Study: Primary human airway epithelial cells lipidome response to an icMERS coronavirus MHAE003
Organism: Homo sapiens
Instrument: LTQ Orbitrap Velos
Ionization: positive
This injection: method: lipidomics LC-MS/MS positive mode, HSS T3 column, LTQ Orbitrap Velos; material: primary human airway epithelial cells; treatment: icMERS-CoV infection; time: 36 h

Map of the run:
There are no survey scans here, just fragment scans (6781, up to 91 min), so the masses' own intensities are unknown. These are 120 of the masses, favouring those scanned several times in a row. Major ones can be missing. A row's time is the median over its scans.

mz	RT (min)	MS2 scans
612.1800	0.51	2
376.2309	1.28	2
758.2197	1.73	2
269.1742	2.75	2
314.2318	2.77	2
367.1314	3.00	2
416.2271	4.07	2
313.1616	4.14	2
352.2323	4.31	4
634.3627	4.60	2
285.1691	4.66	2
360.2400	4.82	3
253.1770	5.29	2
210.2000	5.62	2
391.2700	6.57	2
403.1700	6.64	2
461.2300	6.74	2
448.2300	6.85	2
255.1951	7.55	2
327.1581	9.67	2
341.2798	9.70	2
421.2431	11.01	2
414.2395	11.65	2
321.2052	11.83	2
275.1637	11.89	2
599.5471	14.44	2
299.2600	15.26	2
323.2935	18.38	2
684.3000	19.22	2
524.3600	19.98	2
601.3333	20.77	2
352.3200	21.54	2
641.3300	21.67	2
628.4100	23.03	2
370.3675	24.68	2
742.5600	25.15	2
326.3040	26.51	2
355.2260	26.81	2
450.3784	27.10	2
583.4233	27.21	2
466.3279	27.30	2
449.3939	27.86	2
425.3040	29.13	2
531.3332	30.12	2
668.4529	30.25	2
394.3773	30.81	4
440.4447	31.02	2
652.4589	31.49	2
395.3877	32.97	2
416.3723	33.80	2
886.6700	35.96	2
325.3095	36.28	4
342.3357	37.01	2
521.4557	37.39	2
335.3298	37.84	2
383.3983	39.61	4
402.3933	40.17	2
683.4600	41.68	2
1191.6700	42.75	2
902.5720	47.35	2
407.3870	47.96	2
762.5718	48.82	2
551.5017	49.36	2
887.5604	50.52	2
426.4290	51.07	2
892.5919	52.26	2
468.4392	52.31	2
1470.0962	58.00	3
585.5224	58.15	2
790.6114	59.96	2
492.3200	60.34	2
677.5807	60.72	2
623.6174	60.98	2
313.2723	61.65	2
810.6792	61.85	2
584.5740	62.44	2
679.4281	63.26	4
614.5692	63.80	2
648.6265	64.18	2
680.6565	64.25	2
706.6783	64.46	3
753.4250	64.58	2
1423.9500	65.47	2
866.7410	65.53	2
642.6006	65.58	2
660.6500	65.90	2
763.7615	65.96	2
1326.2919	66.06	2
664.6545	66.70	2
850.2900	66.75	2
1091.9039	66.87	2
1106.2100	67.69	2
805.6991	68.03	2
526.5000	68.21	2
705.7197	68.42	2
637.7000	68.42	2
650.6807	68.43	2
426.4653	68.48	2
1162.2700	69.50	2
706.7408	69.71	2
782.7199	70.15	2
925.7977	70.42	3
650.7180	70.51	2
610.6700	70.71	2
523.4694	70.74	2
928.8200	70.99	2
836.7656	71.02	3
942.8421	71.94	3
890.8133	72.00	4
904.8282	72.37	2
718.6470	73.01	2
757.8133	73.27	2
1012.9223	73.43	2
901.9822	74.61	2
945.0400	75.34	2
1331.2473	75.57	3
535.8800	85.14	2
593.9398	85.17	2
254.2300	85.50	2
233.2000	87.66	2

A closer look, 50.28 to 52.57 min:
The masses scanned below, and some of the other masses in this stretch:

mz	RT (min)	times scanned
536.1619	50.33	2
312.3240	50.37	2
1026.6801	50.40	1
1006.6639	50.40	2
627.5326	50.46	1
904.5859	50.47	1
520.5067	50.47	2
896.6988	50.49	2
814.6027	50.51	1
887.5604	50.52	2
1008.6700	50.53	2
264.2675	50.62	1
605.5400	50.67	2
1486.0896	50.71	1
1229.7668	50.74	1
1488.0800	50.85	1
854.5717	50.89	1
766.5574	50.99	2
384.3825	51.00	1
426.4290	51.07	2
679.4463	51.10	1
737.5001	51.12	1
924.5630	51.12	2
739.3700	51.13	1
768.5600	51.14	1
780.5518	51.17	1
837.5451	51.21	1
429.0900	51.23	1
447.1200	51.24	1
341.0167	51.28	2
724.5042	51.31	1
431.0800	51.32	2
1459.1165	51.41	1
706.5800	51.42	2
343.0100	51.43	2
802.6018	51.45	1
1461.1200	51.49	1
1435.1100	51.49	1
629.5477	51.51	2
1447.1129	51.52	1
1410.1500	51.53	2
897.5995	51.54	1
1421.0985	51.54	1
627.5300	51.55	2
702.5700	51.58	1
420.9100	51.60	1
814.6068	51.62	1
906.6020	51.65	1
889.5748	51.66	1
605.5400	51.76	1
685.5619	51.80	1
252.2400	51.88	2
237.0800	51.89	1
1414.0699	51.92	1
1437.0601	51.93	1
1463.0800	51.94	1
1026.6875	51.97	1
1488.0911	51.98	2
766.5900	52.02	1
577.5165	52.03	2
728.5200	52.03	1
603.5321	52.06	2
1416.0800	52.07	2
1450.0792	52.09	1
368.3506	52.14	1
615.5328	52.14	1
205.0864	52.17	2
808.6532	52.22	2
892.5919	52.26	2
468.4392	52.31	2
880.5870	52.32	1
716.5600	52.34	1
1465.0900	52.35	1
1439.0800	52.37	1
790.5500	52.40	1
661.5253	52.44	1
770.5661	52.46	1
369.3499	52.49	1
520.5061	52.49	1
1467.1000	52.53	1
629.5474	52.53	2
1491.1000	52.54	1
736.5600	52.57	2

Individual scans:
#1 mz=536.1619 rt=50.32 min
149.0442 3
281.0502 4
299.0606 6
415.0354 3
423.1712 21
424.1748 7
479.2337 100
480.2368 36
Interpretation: Reads as siloxane background ion. This scan alone may not settle the call.

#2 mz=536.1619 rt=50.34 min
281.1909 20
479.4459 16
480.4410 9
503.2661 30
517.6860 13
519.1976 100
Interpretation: Reads as siloxane background ion. This scan alone may not settle the call.

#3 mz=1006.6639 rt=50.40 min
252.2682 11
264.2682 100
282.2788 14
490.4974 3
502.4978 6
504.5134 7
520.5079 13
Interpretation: Assigned product ions: 282.2788 C18H36NO+, 264.2682 C18H34N+, 252.2682 C17H34N+. C52H96NO17+; most likely C52H97NO18 as [M+H-H2O]+. No structure assigned. Likely class: Sphingolipids.
Chance of each structure for C52H97NO18 [M+H-H2O]+: 0.24 CCCCCCCCCCCCCC=CC(O)C(COC1OC(CO)C(OC2OC(CO)C(OC3OC(CO)C(O)C(O)C3O)C(O)C2O)C(O)C1O)NC(=O)CCCCCCCCCCCCCCC | 0.06 iGb3Cer d18:1/16:0, CCCCCCCCCCCCCC=CC(O)C(COC1OC(CO)C(OC2OC(CO)C(O)C(OC3OC(CO)C(O)C(O)C3O)C2O)C(O)C1O)NC(=O)CCCCCCCCCCCCCCC | 0.04 CCCCCCCCCCCCCC=CC(O)C(COC1OC(COC2OC(COC3OC(CO)C(O)C(O)C3O)C(O)C(O)C2O)C(O)C(O)C1O)NC(=O)CCCCCCCCCCCCCCC | 0.66 something else

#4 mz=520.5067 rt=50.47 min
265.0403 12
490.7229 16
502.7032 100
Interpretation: The ion is C34H66NO2+. This scan alone may not settle the call. Some main peaks are unassigned, so the spectrum may be mixed.

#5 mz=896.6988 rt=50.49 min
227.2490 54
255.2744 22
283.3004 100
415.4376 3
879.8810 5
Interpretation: Tentatively CCCCCCCCCCCCCCCC(=O)OCCOCCOCCOCCOCCOCCOCCOCCOCCOCCOC(=O)CCCCCCCCCCC or a related isomer (C48H94O13, [M+NH4]+). This scan alone may not settle the call.

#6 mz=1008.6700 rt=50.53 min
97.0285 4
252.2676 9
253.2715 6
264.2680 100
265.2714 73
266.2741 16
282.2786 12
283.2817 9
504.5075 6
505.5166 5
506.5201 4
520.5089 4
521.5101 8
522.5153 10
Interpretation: C52H96NO17+; most likely C52H97NO18 as [M+H-H2O]+. No structure assigned. The selected precursor is its M+2 isotope peak.

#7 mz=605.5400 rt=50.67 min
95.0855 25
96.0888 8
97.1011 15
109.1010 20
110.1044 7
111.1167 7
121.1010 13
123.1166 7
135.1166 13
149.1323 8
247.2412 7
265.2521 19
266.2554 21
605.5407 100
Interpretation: Fragments with one fitting formula: 135.1166 C10H15+, 121.1010 C9H13+, 109.1010 C8H13+, 97.1011 C7H13+, 95.0855 C7H11+. No formula scored well. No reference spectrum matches.

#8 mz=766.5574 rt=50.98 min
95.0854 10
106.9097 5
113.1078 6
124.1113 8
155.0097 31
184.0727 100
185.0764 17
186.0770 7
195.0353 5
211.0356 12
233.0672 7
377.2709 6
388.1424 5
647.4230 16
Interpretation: Assigned product ions: 211.0356 C6H12O6P+, 184.0727 C5H15NO4P+, 155.0097 C3H8O5P+, 124.1113 C8H14N+, 95.0854 C7H11+. A weak lead: PE 35:0;O2, C40H80NO10P, [M+H]+.

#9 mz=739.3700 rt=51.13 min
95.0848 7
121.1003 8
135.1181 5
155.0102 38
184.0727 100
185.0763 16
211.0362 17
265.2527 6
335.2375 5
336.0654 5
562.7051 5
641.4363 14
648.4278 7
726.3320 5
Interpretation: Fragments with one fitting formula: 121.1003 C9H13+, 95.0848 C7H11+. No formula scored well. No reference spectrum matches.

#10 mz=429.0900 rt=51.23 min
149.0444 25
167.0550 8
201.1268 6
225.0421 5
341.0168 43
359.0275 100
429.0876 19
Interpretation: Reads as siloxane background ion.

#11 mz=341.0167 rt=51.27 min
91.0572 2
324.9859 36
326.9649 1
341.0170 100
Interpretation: Formula candidates: C14H14ClN2O2S2+, score 0.23. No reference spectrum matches.

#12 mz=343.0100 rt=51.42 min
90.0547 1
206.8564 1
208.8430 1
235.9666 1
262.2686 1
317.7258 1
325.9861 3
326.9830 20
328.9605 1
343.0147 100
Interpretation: Reads as inorganic or metal-containing ion.

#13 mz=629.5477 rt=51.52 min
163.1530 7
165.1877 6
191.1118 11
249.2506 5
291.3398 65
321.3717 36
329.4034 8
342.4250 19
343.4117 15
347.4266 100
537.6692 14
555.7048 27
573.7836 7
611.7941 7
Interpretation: The ion is C41H73O4+. This scan alone may not settle the call.

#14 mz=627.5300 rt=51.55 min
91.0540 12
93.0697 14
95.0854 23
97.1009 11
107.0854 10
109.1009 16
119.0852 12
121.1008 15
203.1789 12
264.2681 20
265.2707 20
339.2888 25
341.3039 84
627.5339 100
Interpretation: Ion formula probably C41H71O4+.

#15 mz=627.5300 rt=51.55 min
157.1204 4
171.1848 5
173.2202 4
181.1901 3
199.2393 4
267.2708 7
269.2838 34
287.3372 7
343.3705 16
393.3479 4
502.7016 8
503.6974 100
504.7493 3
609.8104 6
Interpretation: Ion formula probably C41H71O4+. This scan alone may not settle the call. Some main peaks are unassigned, so the spectrum may be mixed.

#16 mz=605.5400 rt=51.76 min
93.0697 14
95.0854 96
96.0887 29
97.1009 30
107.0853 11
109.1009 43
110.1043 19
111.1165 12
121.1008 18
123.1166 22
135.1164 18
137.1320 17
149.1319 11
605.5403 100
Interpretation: Fragments with one fitting formula: 123.1166 C9H15+, 121.1008 C9H13+, 109.1009 C8H13+, 97.1009 C7H13+, 95.0854 C7H11+. No formula scored well. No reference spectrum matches.

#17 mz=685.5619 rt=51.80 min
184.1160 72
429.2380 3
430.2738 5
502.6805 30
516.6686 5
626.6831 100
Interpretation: Reads as inorganic or metal-containing ion.

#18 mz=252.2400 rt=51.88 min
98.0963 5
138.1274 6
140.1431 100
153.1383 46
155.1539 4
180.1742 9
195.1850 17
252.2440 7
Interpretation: Fragment formulas: 153.1383 C9H17N2+, 140.1431 C9H18N+. C15H30N3+; most likely C15H29N3 as [M+H]+. No structure assigned.

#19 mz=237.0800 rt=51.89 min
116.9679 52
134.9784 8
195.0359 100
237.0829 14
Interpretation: Reads as inorganic or metal-containing ion.

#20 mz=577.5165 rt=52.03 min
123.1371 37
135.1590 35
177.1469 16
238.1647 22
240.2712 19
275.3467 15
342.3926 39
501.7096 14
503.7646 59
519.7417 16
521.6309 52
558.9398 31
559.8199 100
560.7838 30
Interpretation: The ion is C37H69O4+. This scan alone may not settle the call.

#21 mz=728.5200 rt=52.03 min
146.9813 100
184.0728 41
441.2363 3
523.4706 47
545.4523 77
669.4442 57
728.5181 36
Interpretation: Precursor loses C3H9N to 669.4442. Assigned product ions: 669.4442 C35H67NaO8P+, 146.9813 C2H5NaO4P+. C38H76NNaO8P+; most likely C38H76NO8P as [M+Na]+. No structure assigned. Likely class: Glycerophospholipids.

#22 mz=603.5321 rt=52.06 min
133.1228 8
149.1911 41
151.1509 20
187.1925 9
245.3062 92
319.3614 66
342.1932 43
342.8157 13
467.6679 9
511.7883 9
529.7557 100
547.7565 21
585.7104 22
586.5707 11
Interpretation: Ion formula probably C39H71O4+.

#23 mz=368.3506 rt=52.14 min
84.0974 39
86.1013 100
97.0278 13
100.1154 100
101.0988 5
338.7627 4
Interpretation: Ion formula probably C23H46NO2+. Some main peaks are unassigned, so the spectrum may be mixed.

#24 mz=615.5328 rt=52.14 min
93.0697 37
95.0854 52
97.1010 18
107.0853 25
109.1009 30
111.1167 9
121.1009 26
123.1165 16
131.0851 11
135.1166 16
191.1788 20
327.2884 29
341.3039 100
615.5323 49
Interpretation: Fragments: 341.3039 C21H41O3+, 327.2884 C20H39O3+, 121.1009 C9H13+, 109.1009 C8H13+, 95.0854 C7H11+, 93.0697 C7H9+. Ion formula probably C40H71O4+. Likely class: Glycerolipids.

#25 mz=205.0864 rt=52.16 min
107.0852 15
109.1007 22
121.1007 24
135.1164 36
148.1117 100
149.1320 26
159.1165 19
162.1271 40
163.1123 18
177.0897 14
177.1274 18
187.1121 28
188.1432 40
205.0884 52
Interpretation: Ion formula probably C12H13O3+. This spectrum alone may not be enough to confirm it.

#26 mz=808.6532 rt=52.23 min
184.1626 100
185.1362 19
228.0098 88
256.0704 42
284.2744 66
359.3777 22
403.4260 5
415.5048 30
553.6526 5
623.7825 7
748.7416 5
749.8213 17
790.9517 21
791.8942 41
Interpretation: Ion formula probably C44H90NO11+. This scan alone may not settle the call. Some main peaks are unassigned, so the spectrum may be mixed.

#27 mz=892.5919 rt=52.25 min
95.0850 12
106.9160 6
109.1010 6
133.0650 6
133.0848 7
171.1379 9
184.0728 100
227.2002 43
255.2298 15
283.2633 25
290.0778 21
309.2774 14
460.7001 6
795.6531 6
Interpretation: Fragments with one fitting formula: 109.1010 C8H13+, 95.0850 C7H11+. No formula scored well. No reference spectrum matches.

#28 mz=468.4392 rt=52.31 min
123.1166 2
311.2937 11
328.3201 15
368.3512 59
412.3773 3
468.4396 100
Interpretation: [M+H]+ of C29H57NO3; probably CCCCCCCCCCCCCCCCCC(=O)OCCN1C(C)(C)CC(O)CC1(C)C or a near isomer. Likely class: Fatty Acyls.

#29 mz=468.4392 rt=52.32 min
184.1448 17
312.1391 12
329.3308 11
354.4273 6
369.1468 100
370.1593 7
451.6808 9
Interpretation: The ion is C29H58NO3+. This scan alone may not settle the call.

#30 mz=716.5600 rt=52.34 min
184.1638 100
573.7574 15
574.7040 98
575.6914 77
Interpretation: Ion formula probably C40H79NO7P+. This scan alone may not settle the call. Some main peaks are unassigned, so the spectrum may be mixed.

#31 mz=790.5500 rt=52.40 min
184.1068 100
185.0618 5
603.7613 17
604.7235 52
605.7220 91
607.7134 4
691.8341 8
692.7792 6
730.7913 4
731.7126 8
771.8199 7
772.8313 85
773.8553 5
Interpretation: Ion formula probably C42H79NO10P+. The selected precursor is its M+2 isotope peak.

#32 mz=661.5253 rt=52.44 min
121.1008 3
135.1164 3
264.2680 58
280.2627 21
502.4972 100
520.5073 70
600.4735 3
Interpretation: Precursor loses C2H8NO4P to 520.5073. Peaks explained: 520.5073 C34H66NO2+, 502.4972 C34H64NO+. Likely the lipid PE-Cer 34:1;O2 (C36H73N2O6P, [M+H]+).

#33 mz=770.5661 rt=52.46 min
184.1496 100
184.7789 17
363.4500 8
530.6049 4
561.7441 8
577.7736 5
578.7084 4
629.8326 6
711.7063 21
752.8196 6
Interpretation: Ion formula probably C43H81NO8P+. Some main peaks are unassigned, so the spectrum may be mixed.

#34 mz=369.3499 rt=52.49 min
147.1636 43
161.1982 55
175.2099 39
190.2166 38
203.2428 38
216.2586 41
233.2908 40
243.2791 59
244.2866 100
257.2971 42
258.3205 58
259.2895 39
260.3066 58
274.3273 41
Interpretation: Ion formula probably C27H45+. This scan alone may not settle the call. Some main peaks are unassigned, so the spectrum may be mixed.

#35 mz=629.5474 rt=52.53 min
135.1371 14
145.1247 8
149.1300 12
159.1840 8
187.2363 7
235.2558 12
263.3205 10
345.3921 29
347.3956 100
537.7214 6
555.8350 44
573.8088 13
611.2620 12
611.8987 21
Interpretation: Ion formula probably C41H73O4+.

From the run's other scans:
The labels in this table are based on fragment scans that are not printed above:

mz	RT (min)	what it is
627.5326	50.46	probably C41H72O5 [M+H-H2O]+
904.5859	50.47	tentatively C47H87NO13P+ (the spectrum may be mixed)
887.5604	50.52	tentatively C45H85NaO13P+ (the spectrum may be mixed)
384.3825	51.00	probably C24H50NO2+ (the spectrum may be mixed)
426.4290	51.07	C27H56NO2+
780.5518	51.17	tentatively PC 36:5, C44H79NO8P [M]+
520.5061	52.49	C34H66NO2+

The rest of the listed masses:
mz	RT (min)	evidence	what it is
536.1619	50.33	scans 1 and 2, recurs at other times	probably a siloxane background ion (perhaps background, or a peak's tail)
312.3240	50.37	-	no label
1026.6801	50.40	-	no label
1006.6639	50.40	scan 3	probably C52H97NO18 [M+H-H2O]+
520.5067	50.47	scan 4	probably C34H66NO2+ (the spectrum may be mixed)
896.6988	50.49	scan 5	tentatively CCCCCCCCCCCCCCCC(=O)OCCOCCOCCOCCOCCOCCOCCOCCOCCOCCOC(=O)CCCCCCCCCCC or an isomer, C48H94O13 [M+NH4]+, usually a lab contaminant
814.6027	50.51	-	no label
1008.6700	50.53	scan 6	perhaps an isotope peak of C52H96NO17+
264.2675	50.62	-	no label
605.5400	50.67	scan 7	no label
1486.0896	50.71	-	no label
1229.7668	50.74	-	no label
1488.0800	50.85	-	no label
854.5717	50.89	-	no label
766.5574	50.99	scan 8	tentatively PE 35:0;O2, C40H80NO10P [M+H]+
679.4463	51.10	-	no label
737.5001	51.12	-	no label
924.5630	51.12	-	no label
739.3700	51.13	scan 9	no label
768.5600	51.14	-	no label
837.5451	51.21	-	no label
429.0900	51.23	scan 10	probably a siloxane background ion
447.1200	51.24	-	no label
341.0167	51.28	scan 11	no label
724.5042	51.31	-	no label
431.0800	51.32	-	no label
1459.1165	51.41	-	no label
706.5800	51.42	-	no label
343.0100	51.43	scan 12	probably an inorganic or metal-containing ion
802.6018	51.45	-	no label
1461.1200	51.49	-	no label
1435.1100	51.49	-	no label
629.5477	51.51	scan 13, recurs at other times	probably C41H73O4+ (perhaps background, or a peak's tail)
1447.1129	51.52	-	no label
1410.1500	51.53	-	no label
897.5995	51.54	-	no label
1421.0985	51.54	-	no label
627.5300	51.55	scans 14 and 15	tentatively C41H71O4+
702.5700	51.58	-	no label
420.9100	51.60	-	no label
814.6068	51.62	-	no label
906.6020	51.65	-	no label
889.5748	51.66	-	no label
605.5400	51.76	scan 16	no label
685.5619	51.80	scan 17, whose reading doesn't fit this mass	no label
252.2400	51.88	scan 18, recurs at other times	probably C15H29N3 [M+H]+ (perhaps background, or a peak's tail)
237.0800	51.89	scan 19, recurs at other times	probably an inorganic or metal-containing ion (perhaps background, or a peak's tail)
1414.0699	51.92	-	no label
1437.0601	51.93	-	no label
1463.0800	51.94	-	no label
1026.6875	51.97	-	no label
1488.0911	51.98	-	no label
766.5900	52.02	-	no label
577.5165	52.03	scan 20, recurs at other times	probably C37H69O4+ (perhaps background, or a peak's tail)
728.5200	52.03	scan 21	probably C38H76NO8P [M+Na]+
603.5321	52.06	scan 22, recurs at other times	tentatively C39H71O4+ (perhaps background, or a peak's tail)
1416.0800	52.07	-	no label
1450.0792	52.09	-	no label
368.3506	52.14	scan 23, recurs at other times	tentatively C23H46NO2+ (the spectrum may be mixed) (perhaps background, or a peak's tail)
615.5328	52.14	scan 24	tentatively C40H71O4+
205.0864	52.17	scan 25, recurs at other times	tentatively C12H13O3+ (perhaps background, or a peak's tail)
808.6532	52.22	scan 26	tentatively C44H90NO11+ (the spectrum may be mixed)
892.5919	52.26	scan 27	no label
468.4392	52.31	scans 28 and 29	likely CCCCCCCCCCCCCCCCCC(=O)OCCN1C(C)(C)CC(O)CC1(C)C or an isomer, C29H57NO3 [M+H]+, usually a lab contaminant
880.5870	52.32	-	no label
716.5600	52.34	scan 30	tentatively C40H79NO7P+ (the spectrum may be mixed)
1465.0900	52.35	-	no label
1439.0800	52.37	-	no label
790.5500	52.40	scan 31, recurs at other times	perhaps an isotope peak of C42H79NO10P+ (perhaps background, or a peak's tail)
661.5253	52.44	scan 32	likely PE-Cer 34:1;O2, C36H73N2O6P [M+H]+
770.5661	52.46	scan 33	tentatively C43H81NO8P+ (the spectrum may be mixed)
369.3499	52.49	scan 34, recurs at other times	tentatively C27H45+ (the spectrum may be mixed) (perhaps background, or a peak's tail)
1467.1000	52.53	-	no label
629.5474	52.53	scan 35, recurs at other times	tentatively C41H73O4+ (perhaps background, or a peak's tail)
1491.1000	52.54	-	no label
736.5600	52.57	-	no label